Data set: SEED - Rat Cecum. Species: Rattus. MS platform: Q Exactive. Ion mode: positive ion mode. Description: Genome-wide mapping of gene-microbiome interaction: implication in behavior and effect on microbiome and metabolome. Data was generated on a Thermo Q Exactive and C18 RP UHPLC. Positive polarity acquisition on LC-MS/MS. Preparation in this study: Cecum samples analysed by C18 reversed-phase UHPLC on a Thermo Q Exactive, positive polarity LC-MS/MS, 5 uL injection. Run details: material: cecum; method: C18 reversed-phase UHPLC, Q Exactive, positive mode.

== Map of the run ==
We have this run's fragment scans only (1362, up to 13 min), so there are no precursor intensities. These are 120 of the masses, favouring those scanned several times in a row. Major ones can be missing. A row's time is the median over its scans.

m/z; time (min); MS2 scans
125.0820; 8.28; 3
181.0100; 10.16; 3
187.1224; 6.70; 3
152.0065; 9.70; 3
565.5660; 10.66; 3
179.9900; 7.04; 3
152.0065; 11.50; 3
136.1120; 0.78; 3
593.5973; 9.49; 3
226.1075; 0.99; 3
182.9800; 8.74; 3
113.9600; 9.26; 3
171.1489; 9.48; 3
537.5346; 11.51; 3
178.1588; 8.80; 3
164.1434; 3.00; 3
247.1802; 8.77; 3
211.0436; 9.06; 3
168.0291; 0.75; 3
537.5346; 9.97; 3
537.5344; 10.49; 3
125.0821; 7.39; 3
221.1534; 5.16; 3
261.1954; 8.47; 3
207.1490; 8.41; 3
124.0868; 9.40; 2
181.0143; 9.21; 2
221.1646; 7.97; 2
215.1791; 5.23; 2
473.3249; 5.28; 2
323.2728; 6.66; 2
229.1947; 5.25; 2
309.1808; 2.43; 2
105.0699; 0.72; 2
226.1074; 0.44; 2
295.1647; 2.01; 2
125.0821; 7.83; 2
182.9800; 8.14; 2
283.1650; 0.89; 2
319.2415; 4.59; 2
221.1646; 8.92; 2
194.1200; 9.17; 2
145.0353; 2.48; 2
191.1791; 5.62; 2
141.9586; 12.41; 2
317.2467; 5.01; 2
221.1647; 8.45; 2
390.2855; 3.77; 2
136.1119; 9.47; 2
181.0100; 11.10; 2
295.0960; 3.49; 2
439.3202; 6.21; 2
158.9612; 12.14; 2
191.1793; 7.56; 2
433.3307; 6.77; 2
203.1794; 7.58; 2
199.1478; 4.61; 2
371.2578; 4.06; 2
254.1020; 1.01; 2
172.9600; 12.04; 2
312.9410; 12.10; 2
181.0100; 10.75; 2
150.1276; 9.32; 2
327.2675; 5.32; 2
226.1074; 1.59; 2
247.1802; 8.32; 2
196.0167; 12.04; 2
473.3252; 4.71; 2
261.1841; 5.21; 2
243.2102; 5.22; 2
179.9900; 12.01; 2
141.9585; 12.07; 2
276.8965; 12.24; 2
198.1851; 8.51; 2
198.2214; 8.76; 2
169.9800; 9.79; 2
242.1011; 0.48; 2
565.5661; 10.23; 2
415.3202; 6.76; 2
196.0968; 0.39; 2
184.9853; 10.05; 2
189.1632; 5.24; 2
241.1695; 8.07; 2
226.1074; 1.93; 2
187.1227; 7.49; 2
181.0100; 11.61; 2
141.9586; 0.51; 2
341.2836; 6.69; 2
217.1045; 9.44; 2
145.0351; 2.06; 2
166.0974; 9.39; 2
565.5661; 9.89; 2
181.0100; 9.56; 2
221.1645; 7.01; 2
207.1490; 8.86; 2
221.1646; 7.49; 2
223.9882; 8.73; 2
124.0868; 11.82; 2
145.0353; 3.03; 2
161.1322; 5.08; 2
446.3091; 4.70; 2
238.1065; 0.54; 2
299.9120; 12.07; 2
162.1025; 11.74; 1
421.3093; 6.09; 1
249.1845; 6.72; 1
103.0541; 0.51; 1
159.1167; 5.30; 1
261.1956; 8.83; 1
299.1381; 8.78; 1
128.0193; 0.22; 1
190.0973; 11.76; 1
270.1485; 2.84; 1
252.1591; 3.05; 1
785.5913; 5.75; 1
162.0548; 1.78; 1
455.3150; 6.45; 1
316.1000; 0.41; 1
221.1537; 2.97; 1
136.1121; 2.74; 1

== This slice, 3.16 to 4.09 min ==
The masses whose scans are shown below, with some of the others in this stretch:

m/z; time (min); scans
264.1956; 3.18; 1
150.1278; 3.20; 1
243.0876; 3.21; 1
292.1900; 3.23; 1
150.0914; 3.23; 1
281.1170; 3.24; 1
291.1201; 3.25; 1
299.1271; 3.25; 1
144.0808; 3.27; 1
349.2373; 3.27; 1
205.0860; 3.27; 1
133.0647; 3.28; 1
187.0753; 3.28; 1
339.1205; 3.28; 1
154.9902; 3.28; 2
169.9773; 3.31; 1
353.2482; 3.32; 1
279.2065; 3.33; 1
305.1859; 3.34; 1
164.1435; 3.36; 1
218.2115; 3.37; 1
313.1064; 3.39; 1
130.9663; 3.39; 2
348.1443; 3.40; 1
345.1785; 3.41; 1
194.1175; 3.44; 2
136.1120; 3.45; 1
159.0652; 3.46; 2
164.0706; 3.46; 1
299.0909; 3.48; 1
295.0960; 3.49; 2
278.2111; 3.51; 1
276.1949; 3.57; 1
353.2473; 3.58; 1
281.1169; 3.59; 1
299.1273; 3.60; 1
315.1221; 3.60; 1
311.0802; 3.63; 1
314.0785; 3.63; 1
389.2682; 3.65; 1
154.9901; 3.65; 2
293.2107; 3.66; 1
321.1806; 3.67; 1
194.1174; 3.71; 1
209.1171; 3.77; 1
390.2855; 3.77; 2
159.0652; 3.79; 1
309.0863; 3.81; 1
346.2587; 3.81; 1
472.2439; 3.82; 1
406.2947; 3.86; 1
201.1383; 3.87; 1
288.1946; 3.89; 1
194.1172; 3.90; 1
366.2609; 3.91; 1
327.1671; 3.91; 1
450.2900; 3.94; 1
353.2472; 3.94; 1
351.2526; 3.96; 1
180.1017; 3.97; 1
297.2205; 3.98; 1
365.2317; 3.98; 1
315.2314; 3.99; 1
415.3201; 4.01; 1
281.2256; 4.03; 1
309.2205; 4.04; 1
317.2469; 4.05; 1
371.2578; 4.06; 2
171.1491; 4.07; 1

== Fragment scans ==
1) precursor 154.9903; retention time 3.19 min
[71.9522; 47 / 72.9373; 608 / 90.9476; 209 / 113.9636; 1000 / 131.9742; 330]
Reads as inorganic or metal-containing ion. Estimated probability 0.80.

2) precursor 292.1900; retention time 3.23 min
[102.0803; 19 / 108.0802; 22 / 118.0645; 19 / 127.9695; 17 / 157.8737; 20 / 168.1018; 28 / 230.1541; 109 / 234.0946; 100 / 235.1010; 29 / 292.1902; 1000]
Likely formula C17H25NO3 ([M+H]+, ion C17H26NO3+). This scan alone may not settle the call. Estimated probability 0.86.
Fragment ions:
- 108.0802 = C7H10N+
- 118.0645 = C8H8N+
- 168.1018 = C9H14NO2+
- 230.1541 = C15H20NO+ loss of C2H6O2
- 292.1902 = C17H26NO3+ (precursor)

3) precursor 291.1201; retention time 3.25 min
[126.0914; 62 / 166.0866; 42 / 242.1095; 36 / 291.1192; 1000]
Ion formula probably C14H20NaO5+. This scan alone may not settle the call.

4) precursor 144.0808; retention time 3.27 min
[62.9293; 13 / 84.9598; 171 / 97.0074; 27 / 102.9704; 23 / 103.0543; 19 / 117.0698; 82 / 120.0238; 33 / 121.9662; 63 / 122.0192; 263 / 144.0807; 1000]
Composition C10H10N+; not identified further. Possibly formed in the source.

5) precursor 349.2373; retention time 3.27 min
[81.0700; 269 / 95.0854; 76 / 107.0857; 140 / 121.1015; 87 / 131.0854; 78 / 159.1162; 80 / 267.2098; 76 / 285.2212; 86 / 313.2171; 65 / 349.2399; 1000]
Mass differences fit 2 H2O to 313.2171, CH2O2 + H2O to 285.2212. Ranked ion formulas (unconfirmed): C21H33O4+ 0.89. If right, neutral C21H32O4, [M+H]+. Under C21H33O4+: assigned product ions: 313.2171 C21H29O2+, 285.2212 C20H29O+, 267.2098 C20H27+, 159.1162 C12H15+, 131.0854 C10H11+, 121.1015 C9H13+, 107.0857 C8H11+, 95.0854 C7H11+, 81.0700 C6H9+.

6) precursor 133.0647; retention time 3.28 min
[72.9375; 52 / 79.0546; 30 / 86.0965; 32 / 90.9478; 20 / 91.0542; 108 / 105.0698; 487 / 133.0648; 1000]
Composition C9H9O+; not identified further. Estimated probability 1.00.
Fragment ions:
- 79.0546 = C6H7+ loss of C3H2O
- 91.0542 = C7H7+ loss of C2H2O
- 105.0698 = C8H9+ loss of CO
- 133.0648 = C9H9O+ (precursor)

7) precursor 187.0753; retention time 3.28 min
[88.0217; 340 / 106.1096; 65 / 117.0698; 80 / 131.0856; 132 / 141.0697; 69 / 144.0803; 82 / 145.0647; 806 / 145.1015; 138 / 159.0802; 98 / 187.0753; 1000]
Composition C12H11O2+; not identified further. Estimated probability 0.99.
Fragment ions:
- 117.0698 = C9H9+ loss of C3H2O2
- 131.0856 = C10H11+ loss of C2O2
- 141.0697 = C11H9+ loss of CH2O2
- 145.0647 = C10H9O+ loss of C2H2O
- 159.0802 = C11H11O+ loss of CO
- 187.0753 = C12H11O2+ (precursor)

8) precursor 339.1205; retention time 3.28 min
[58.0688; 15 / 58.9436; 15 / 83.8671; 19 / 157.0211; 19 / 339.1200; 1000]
Ion formula probably C18H20NaO5+. This ion alone may not settle the call.

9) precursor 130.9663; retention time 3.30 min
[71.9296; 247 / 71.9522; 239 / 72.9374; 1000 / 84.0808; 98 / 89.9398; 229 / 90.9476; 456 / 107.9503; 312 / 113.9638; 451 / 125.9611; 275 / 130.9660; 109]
Reads as inorganic or metal-containing ion. Estimated probability 0.80.

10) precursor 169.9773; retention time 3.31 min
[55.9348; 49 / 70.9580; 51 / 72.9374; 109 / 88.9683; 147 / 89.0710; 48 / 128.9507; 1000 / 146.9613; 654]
Reads as inorganic or metal-containing ion. Estimated probability 0.80.

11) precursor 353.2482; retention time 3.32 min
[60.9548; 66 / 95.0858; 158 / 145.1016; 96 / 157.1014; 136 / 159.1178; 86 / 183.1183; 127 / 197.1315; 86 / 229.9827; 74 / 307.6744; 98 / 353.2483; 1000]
Ion formula probably C24H33O2+. This scan alone may not settle the call. Estimated probability 0.78.
Fragment ions:
- 95.0858 = C7H11+
- 145.1016 = C11H13+
- 157.1014 = C12H13+
- 197.1315 = C15H17+
- 353.2483 = C24H33O2+ (precursor)

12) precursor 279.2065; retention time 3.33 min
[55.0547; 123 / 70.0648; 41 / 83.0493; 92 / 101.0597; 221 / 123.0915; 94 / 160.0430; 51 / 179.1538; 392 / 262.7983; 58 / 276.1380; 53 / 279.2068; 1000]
Ion formula probably C16H27N2O2+. Estimated probability 0.87.
Fragment ions:
- 55.0547 = C4H7+
- 70.0648 = C4H8N+
- 83.0493 = C5H7O+
- 101.0597 = C5H9O2+
- 123.0915 = C7H11N2+
- 179.1538 = C11H19N2+
- 279.2068 = C16H27N2O2+ (precursor)

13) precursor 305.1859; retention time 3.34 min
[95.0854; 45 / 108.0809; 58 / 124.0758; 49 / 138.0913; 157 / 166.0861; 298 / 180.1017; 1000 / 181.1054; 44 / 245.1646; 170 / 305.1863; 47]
Composition C17H25N2O3+; not identified further. Estimated probability 0.98.
Fragment ions:
- 95.0854 = C7H11+
- 108.0809 = C7H10N+
- 124.0758 = C7H10NO+
- 138.0913 = C8H12NO+
- 166.0861 = C9H12NO2+
- 180.1017 = C10H14NO2+
- 245.1646 = C15H21N2O+ loss of C2H4O2
- 305.1863 = C17H25N2O3+ (precursor)

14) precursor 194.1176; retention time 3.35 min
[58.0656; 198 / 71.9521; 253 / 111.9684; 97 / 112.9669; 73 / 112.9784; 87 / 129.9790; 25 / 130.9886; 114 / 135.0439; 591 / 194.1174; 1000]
Likely formula C11H16NO2 ([M]+, ion C11H16NO2+). Estimated probability 0.81.
Ranked candidates for C11H16NO2 [M]+:
- (4-carboxyphenyl)methyl-trimethylazanium, C[N+](C)(C)Cc1ccc(C(=O)O)cc1 (0.48)
- (3-carboxyphenyl)methyl-trimethylazanium, C[N+](C)(C)Cc1cccc(C(=O)O)c1 (0.03)
- something else (0.49)
Fragment ions:
- 58.0656 = C3H8N+
- 135.0439 = C8H7O2+ loss of C3H9N
- 194.1174 = C11H16NO2+ (precursor)

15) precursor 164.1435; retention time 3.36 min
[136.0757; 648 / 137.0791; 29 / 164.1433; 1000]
Composition C11H18N+; not identified further.

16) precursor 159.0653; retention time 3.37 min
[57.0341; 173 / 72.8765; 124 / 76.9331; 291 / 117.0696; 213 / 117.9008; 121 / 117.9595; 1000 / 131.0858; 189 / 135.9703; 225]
Ion formula probably C7H11O4+. This scan alone may not settle the call.

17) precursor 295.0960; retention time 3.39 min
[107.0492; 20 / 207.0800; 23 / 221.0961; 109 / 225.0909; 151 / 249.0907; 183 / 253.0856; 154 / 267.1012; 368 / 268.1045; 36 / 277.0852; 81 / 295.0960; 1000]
Composition C18H15O4+; not identified further. Estimated probability 1.00.
Fragment ions:
- 107.0492 = C7H7O+
- 207.0800 = C15H11O+ loss of C3H4O3
- 221.0961 = C16H13O+ loss of C2H2O3
- 225.0909 = C15H13O2+ loss of C3H2O2
- 249.0907 = C17H13O2+ loss of CH2O2
- 253.0856 = C16H13O3+ loss of C2H2O
- 267.1012 = C17H15O3+ loss of CO
- 277.0852 = C18H13O3+ loss of H2O
- 295.0960 = C18H15O4+ (precursor)

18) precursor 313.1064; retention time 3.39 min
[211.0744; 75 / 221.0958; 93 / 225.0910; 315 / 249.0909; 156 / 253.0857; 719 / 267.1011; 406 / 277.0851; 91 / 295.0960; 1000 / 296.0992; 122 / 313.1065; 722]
Likely formula C18H16O5 ([M+H]+, ion C18H17O5+). Estimated probability 0.90.
Fragment ions:
- 211.0744 = C14H11O2+
- 221.0958 = C16H13O+ loss of C2H4O4
- 225.0910 = C15H13O2+ loss of C3H4O3
- 249.0909 = C17H13O2+ loss of CH2O2 + H2O
- 253.0857 = C16H13O3+ loss of C2H4O2
- 267.1011 = C17H15O3+ loss of CH2O2
- 277.0851 = C18H13O3+ loss of 2 H2O
- 295.0960 = C18H15O4+ loss of H2O
- 313.1065 = C18H17O5+ (precursor)

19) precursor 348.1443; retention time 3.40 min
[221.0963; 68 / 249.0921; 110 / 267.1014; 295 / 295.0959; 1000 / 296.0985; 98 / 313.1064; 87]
Likely formula C18H18O6 ([M+NH4]+, ion C18H22NO6+). Estimated probability 0.97.
Fragment ions:
- 221.0963 = C16H13O+
- 267.1014 = C17H15O3+
- 295.0959 = C18H15O4+ loss of 2 H2O + NH3
- 313.1064 = C18H17O5+ loss of H2O + NH3

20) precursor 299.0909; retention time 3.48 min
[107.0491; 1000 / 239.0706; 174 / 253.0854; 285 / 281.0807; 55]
Composition C17H15O5+; not identified further. Estimated probability 1.00.
Fragment ions:
- 107.0491 = C7H7O+
- 239.0706 = C15H11O3+ loss of C2H4O2
- 253.0854 = C16H13O3+ loss of CH2O2
- 281.0807 = C17H13O4+ loss of H2O

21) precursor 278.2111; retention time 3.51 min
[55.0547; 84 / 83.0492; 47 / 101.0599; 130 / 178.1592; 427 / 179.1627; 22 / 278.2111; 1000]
Composition C17H28NO2+; not identified further. Estimated probability 1.00.
Fragment ions:
- 55.0547 = C4H7+
- 83.0492 = C5H7O+
- 101.0599 = C5H9O2+
- 178.1592 = C12H20N+
- 278.2111 = C17H28NO2+ (precursor)

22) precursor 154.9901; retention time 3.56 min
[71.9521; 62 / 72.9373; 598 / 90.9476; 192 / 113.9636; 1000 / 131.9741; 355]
Reads as inorganic or metal-containing ion. Estimated probability 0.80.

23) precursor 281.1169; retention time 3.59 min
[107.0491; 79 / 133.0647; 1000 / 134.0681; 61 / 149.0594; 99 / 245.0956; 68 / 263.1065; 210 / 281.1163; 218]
Composition C18H17O3+; not identified further. Estimated probability 0.98. Likely class: Furanoid lignans.
Fragment ions:
- 107.0491 = C7H7O+
- 133.0647 = C9H9O+
- 149.0594 = C9H9O2+
- 245.0956 = C18H13O+ loss of 2 H2O
- 263.1065 = C18H15O2+ loss of H2O
- 281.1163 = C18H17O3+ (precursor)

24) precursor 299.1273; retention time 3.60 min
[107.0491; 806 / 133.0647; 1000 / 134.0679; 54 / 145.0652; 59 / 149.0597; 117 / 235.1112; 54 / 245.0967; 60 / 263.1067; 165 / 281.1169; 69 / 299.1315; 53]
[M+H]+ of Enterolactone (C18H18O4); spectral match. O=C1OCC(Cc2cccc(O)c2)C1Cc1cccc(O)c1.
Fragment ions:
- 107.0491 = C7H7O+ (piece *Cc1cccc(O)c1)
- 133.0647 = C9H9O+
- 145.0652 = C10H9O+
- 149.0597 = C9H9O2+
- 235.1112 = C17H15O+ loss of CH2O2 + H2O
- 245.0967 = C18H13O+ loss of 3 H2O
- 263.1067 = C18H15O2+ loss of 2 H2O
- 281.1169 = C18H17O3+ loss of H2O

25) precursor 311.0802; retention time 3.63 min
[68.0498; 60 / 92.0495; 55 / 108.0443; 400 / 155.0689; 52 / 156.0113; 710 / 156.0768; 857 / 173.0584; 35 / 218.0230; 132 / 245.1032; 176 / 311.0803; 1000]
Neutral formula C12H14N4O4S ([M+H]+); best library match Sulfadimethoxine, SMILES COc1cc(NS(=O)(=O)c2ccc(N)cc2)nc(OC)n1. The isomer Sulfadoxine (COc1ncnc(NS(=O)(=O)c2ccc(N)cc2)c1OC) fits about as well.
Fragment ions:
- 92.0495 = C6H6N+
- 108.0443 = C6H6NO+
- 156.0113 = C6H6NO2S+
- 156.0768 = C6H10N3O2+
- 218.0230 = C6H8N3O4S+ loss of C6H7N
- 245.1032 = C12H13N4O2+ loss of H2O2S
- 311.0803 = C12H15N4O4S+ (precursor)

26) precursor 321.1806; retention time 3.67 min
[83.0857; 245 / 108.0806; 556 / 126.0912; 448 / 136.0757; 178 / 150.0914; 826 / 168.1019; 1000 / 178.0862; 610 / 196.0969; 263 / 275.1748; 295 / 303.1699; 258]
Likely formula C17H24N2O4 ([M+H]+, ion C17H25N2O4+). Estimated probability 0.92.
Fragment ions:
- 83.0857 = C6H11+
- 108.0806 = C7H10N+
- 126.0912 = C7H12NO+
- 136.0757 = C8H10NO+
- 150.0914 = C9H12NO+
- 168.1019 = C9H14NO2+
- 178.0862 = C10H12NO2+
- 196.0969 = C10H14NO3+
- 275.1748 = C16H23N2O2+ loss of CH2O2
- 303.1699 = C17H23N2O3+ loss of H2O

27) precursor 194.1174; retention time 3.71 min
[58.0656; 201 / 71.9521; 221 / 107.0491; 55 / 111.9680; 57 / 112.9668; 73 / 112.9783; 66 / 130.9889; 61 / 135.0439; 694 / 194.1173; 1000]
Likely formula C11H16NO2 ([M]+, ion C11H16NO2+). Estimated probability 0.81.
Ranked candidates for C11H16NO2 [M]+:
- (4-carboxyphenyl)methyl-trimethylazanium, C[N+](C)(C)Cc1ccc(C(=O)O)cc1 (0.48)
- (3-carboxyphenyl)methyl-trimethylazanium, C[N+](C)(C)Cc1cccc(C(=O)O)c1 (0.03)
- something else (0.49)
Fragment ions:
- 58.0656 = C3H8N+
- 107.0491 = C7H7O+ loss of C4H9NO
- 135.0439 = C8H7O2+ loss of C3H9N
- 194.1173 = C11H16NO2+ (precursor)

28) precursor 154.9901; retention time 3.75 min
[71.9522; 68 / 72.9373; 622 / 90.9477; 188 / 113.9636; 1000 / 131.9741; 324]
Reads as inorganic or metal-containing ion. Estimated probability 0.80.

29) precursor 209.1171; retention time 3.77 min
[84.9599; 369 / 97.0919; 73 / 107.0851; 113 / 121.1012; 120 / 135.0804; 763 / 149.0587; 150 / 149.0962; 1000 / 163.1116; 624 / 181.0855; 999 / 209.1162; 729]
Composition C12H17O3+; not identified further. Estimated probability 0.99.
Fragment ions:
- 107.0851 = C8H11+
- 121.1012 = C9H13+ loss of C3H4O3
- 135.0804 = C9H11O+ loss of C3H6O2
- 149.0587 = C9H9O2+ loss of C3H8O
- 149.0962 = C10H13O+ loss of C2H4O2
- 163.1116 = C11H15O+ loss of CH2O2
- 181.0855 = C10H13O3+ loss of C2H4
- 209.1162 = C12H17O3+ (precursor)

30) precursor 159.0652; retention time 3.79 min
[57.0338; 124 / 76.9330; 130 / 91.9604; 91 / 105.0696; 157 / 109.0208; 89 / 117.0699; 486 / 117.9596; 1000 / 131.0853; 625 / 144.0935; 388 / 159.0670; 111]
Reads as inorganic or metal-containing ion. This scan alone may not settle the call. Estimated probability 0.78.

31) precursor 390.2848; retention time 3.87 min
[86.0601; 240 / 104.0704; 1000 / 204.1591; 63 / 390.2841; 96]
Ranked ion formulas (unconfirmed): C20H40NO6+ 0.86. Under C20H40NO6+: fragments: 204.1591 C10H22NO3+, 104.0704 C4H10NO2+, 86.0601 C4H8NO+.

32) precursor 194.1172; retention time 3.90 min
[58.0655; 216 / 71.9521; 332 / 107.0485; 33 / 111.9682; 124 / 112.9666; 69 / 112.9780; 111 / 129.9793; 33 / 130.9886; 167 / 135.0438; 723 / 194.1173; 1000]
Likely formula C11H16NO2 ([M]+, ion C11H16NO2+). Estimated probability 0.81.
Ranked candidates for C11H16NO2 [M]+:
- (4-carboxyphenyl)methyl-trimethylazanium, C[N+](C)(C)Cc1ccc(C(=O)O)cc1 (0.48)
- (3-carboxyphenyl)methyl-trimethylazanium, C[N+](C)(C)Cc1cccc(C(=O)O)c1 (0.03)
- something else (0.49)
Fragment ions:
- 58.0655 = C3H8N+
- 107.0485 = C7H7O+ loss of C4H9NO
- 135.0438 = C8H7O2+ loss of C3H9N
- 194.1173 = C11H16NO2+ (precursor)

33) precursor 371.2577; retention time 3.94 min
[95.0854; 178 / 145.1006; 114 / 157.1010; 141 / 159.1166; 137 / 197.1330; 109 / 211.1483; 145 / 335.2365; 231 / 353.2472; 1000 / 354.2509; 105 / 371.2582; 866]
Composition C24H35O3+; not identified further. Estimated probability 1.00.
Fragment ions:
- 95.0854 = C7H11+
- 145.1006 = C11H13+
- 157.1010 = C12H13+
- 159.1166 = C12H15+
- 197.1330 = C15H17+
- 211.1483 = C16H19+
- 335.2365 = C24H31O+ loss of 2 H2O
- 353.2472 = C24H33O2+ loss of H2O
- 371.2582 = C24H35O3+ (precursor)

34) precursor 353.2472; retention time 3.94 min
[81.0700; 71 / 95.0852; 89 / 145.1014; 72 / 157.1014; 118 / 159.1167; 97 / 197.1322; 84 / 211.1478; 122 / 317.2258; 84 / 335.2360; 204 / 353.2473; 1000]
Composition C24H33O2+; not identified further. Estimated probability 0.99. Likely class: Steroids and steroid derivatives.
Fragment ions:
- 81.0700 = C6H9+
- 95.0852 = C7H11+
- 145.1014 = C11H13+
- 157.1014 = C12H13+
- 159.1167 = C12H15+
- 197.1322 = C15H17+
- 211.1478 = C16H19+
- 317.2258 = C24H29+ loss of 2 H2O
- 335.2360 = C24H31O+ loss of H2O
- 353.2473 = C24H33O2+ (precursor)

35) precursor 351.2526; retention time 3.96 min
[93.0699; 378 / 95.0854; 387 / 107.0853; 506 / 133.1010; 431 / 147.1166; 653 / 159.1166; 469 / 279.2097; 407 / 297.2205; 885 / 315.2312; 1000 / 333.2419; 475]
Likely formula C21H34O4 ([M+H]+, ion C21H35O4+). Estimated probability 0.95.
Ranked candidates for C21H34O4 [M+H]+:
- 3alpha,20alpha,21-Trihydroxy-5beta-pregnane-11-one, CC12CC(=O)C3C(CCC4CC(O)CCC43C)C1CCC2C(O)CO (0.30)
- Pregnanetriolone, CC(O)C1(O)CCC2C3CCC4CC(O)CCC4(C)C3C(=O)CC21C (0.07)
- something else (0.63)
Fragment ions:
- 93.0699 = C7H9+
- 95.0854 = C7H11+
- 107.0853 = C8H11+
- 133.1010 = C10H13+
- 147.1166 = C11H15+
- 159.1166 = C12H15+
- 279.2097 = C21H27+
- 297.2205 = C21H29O+ loss of 3 H2O
- 315.2312 = C21H31O2+ loss of 2 H2O
- 333.2419 = C21H33O3+ loss of H2O

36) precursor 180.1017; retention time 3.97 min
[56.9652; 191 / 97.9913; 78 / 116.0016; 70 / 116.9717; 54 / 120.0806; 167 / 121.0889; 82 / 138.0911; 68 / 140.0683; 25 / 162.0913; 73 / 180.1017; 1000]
Composition C10H14NO2+; not identified further.

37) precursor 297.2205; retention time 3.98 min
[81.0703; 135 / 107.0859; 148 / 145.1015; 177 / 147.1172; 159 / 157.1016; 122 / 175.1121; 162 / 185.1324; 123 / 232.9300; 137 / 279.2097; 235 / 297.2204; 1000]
Composition C21H29O+; not identified further. Estimated probability 0.94.
Fragment ions:
- 81.0703 = C6H9+
- 107.0859 = C8H11+
- 145.1015 = C11H13+
- 147.1172 = C11H15+
- 157.1016 = C12H13+
- 175.1121 = C12H15O+
- 185.1324 = C14H17+
- 279.2097 = C21H27+ loss of H2O
- 297.2204 = C21H29O+ (precursor)

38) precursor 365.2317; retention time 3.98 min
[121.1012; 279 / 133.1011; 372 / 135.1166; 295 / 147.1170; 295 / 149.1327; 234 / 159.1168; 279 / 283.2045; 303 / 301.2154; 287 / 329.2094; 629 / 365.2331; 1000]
Likely formula C21H32O5 ([M+H]+, ion C21H33O5+). Estimated probability 0.72.
Ranked candidates for C21H32O5 [M+H]+:
- Tetrahydrocortisone, CC12CCC(O)CC1CCC1C2C(=O)CC2(C)C1CCC2(O)C(=O)CO (0.28)
- CC12CC(=O)C3C(CCC4CC(O)CCC43C)C1CCC2C(O)C(=O)O (0.19)
- Tetrahydroaldosterone, CC12CCC(O)CC1CCC1C2C2CC3(C(O)O2)C(C(=O)CO)CCC13 (0.14)
- CC12CC(=O)C3C(CCC4CCCC(O)C43C)C1CCC2C(=O)C(O)O (0.09)
- CC(=O)C1(O)C(O)CC2C3CCC4CC(O)CCC4(C)C3C(=O)CC21C (0.04)
- something else (0.26)
Fragment ions:
- 121.1012 = C9H13+
- 133.1011 = C10H13+
- 135.1166 = C10H15+
- 147.1170 = C11H15+
- 149.1327 = C11H17+
- 159.1168 = C12H15+
- 283.2045 = C20H27O+
- 301.2154 = C20H29O2+ loss of CH2O2 + H2O
- 329.2094 = C21H29O3+ loss of 2 H2O
- 365.2331 = C21H33O5+ (precursor)

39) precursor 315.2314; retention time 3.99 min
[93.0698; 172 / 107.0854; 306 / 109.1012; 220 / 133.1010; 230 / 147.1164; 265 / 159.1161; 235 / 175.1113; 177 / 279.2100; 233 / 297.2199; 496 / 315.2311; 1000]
Elutes with scan 35, and the two masses fit one molecule, C21H34O4, as [M+H]+ there and [M+H-2H2O]+ here. The ion is then C21H31O2+.
Fragment ions:
- 93.0698 = C7H9+
- 107.0854 = C8H11+
- 109.1012 = C8H13+
- 133.1010 = C10H13+
- 147.1164 = C11H15+
- 159.1161 = C12H15+
- 279.2100 = C21H27+ loss of 2 H2O
- 297.2199 = C21H29O+ loss of H2O
- 315.2311 = C21H31O2+ (precursor)

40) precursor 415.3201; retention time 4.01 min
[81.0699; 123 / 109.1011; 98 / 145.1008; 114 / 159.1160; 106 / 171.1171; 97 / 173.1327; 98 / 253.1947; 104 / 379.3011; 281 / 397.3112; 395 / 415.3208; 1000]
Composition C27H43O3+; not identified further. Estimated probability 1.00.
Ranked candidates for C27H42O3 [M+H]+:
- CC1CCC2(OC1)OC1CC3C4CC=C5CC(O)CCC5(C)C4CCC3C1(C)C2C (0.09)
- Pseudodiosgenin, CC1=C(CCC(C)CO)OC2CC3C4CC=C5CC(O)CCC5(C)C4CCC3(C)C12 (0.05)
- something else (0.86)
Fragment ions:
- 81.0699 = C6H9+
- 109.1011 = C8H13+
- 145.1008 = C11H13+
- 159.1160 = C12H15+
- 171.1171 = C13H15+
- 173.1327 = C13H17+
- 253.1947 = C19H25+
- 397.3112 = C27H41O2+ loss of H2O
- 415.3208 = C27H43O3+ (precursor)

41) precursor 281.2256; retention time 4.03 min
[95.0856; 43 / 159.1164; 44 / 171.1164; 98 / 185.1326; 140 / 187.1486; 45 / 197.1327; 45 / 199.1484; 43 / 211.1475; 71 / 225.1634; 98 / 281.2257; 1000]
Composition C21H29+; not identified further. Estimated probability 1.00.
Fragment ions:
- 95.0856 = C7H11+
- 159.1164 = C12H15+
- 171.1164 = C13H15+
- 185.1326 = C14H17+ loss of C7H12
- 187.1486 = C14H19+ loss of C7H10
- 197.1327 = C15H17+ loss of C6H12
- 199.1484 = C15H19+ loss of C6H10
- 211.1475 = C16H19+ loss of C5H10
- 225.1634 = C17H21+ loss of C4H8
- 281.2257 = C21H29+ (precursor)

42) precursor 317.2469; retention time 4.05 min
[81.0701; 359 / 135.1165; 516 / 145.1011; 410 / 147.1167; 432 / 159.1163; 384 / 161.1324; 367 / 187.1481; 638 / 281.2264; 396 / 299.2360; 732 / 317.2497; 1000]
Tentative: pregnenolone (C21H32O2, [M+H]+), CC(=O)C1CCC2C3CC=C4CC(O)CCC4(C)C3CCC12C, or a close isomer.
Fragment ions:
- 81.0701 = C6H9+
- 135.1165 = C10H15+
- 145.1011 = C11H13+
- 147.1167 = C11H15+
- 159.1163 = C12H15+
- 161.1324 = C12H17+
- 187.1481 = C14H19+
- 281.2264 = C21H29+ loss of 2 H2O
- 299.2360 = C21H31O+ loss of H2O
- 317.2497 = C21H33O2+ (precursor)

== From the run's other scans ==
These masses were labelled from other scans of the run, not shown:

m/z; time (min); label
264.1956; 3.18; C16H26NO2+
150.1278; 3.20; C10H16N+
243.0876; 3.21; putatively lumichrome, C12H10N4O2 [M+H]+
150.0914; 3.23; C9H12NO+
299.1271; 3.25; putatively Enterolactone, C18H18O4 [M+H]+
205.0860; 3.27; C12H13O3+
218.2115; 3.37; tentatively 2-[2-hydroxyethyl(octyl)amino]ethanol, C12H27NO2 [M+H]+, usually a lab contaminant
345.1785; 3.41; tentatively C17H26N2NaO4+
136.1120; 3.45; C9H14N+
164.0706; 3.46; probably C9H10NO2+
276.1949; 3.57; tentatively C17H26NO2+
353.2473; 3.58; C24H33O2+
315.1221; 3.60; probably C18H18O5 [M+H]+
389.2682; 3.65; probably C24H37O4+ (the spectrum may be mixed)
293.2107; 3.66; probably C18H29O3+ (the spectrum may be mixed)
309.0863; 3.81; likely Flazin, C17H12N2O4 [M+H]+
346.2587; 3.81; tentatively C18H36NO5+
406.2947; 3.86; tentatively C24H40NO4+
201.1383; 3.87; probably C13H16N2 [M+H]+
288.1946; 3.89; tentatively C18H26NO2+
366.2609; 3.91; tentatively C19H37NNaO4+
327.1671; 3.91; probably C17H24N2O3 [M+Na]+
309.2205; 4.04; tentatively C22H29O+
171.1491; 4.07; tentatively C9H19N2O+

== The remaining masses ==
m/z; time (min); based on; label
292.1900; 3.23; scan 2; probably C17H25NO3 [M+H]+
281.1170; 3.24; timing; probably [M+H-H2O]+ of the molecule that gives 299.1271 (putatively Enterolactone)
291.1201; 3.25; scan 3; tentatively C14H20NaO5+
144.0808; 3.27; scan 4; probably C10H10N+
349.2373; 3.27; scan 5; unknown
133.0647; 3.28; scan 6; C9H9O+
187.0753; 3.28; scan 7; C12H11O2+
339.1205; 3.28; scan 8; tentatively C18H20NaO5+
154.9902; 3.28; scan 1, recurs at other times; probably an inorganic or metal-containing ion (perhaps background, or a peak's tail)
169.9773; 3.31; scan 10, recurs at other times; probably an inorganic or metal-containing ion (perhaps background, or a peak's tail)
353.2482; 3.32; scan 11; tentatively C24H33O2+
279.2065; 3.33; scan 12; tentatively C16H27N2O2+
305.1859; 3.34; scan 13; C17H25N2O3+
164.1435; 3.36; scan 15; probably C11H18N+
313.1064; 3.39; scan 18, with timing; probably [M+H-H2O]+ of the molecule that gives 348.1443 (C18H18O6)
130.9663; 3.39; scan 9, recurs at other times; probably an inorganic or metal-containing ion (perhaps background, or a peak's tail)
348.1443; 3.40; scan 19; probably C18H18O6 [M+NH4]+
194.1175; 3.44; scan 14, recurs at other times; probably C11H16NO2 [M]+ (perhaps background, or a peak's tail)
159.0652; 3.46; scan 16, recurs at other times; tentatively C7H11O4+ (perhaps background, or a peak's tail)
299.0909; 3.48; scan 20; C17H15O5+
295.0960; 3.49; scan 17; C18H15O4+
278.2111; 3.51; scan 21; C17H28NO2+
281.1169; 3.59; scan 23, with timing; probably [M+H-H2O]+ of the molecule that gives 299.1273 (putatively Enterolactone)
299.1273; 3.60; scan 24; putatively Enterolactone, C18H18O4 [M+H]+
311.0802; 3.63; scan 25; putatively Sulfadimethoxine or an isomer, C12H14N4O4S [M+H]+, often an added standard
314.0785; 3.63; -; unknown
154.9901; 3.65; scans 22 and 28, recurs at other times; probably an inorganic or metal-containing ion (perhaps background, or a peak's tail)
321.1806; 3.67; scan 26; probably C17H24N2O4 [M+H]+
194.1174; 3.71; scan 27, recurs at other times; probably C11H16NO2 [M]+ (perhaps background, or a peak's tail)
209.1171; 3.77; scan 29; C12H17O3+
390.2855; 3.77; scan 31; unknown
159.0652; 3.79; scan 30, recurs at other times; probably an inorganic or metal-containing ion (perhaps background, or a peak's tail)
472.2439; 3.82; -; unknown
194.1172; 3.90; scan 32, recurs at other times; probably C11H16NO2 [M]+ (perhaps background, or a peak's tail)
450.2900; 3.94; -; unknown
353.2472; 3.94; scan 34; C24H33O2+
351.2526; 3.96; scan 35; probably C21H34O4 [M+H]+
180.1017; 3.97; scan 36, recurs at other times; probably C10H14NO2+ (perhaps background, or a peak's tail)
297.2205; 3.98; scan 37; C21H29O+
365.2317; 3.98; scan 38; probably C21H32O5 [M+H]+
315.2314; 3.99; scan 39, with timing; probably [M+H-2H2O]+ of the molecule that gives 351.2526 (C21H34O4)
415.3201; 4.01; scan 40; C27H43O3+
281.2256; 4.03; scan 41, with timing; probably [M+H-2H2O]+ of the molecule that gives 317.2469 (tentatively pregnenolone or an isomer)
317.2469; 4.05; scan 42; tentatively pregnenolone or an isomer, C21H32O2 [M+H]+
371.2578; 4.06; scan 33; C24H35O3+

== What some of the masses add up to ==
- At 3.25 min, 2 masses probably come from one molecule, putatively Enterolactone (C18H18O4): 299.1271 [M+H]+ and 281.1170 [M+H-H2O]+.
- At 3.40 min, 2 masses probably come from one molecule, C18H18O6: 348.1443 [M+NH4]+ and 313.1064 [M+H-H2O]+.
- At 3.60 min, 2 masses probably come from one molecule, putatively Enterolactone (C18H18O4): 299.1273 [M+H]+ and 281.1169 [M+H-H2O]+.
- At 3.96 min, 2 masses probably come from one molecule, C21H34O4: 351.2526 [M+H]+ and 315.2314 [M+H-2H2O]+.
- At 4.05 min, 2 masses probably come from one molecule, tentatively pregnenolone or an isomer (C21H32O2): 317.2469 [M+H]+ and 281.2256 [M+H-2H2O]+.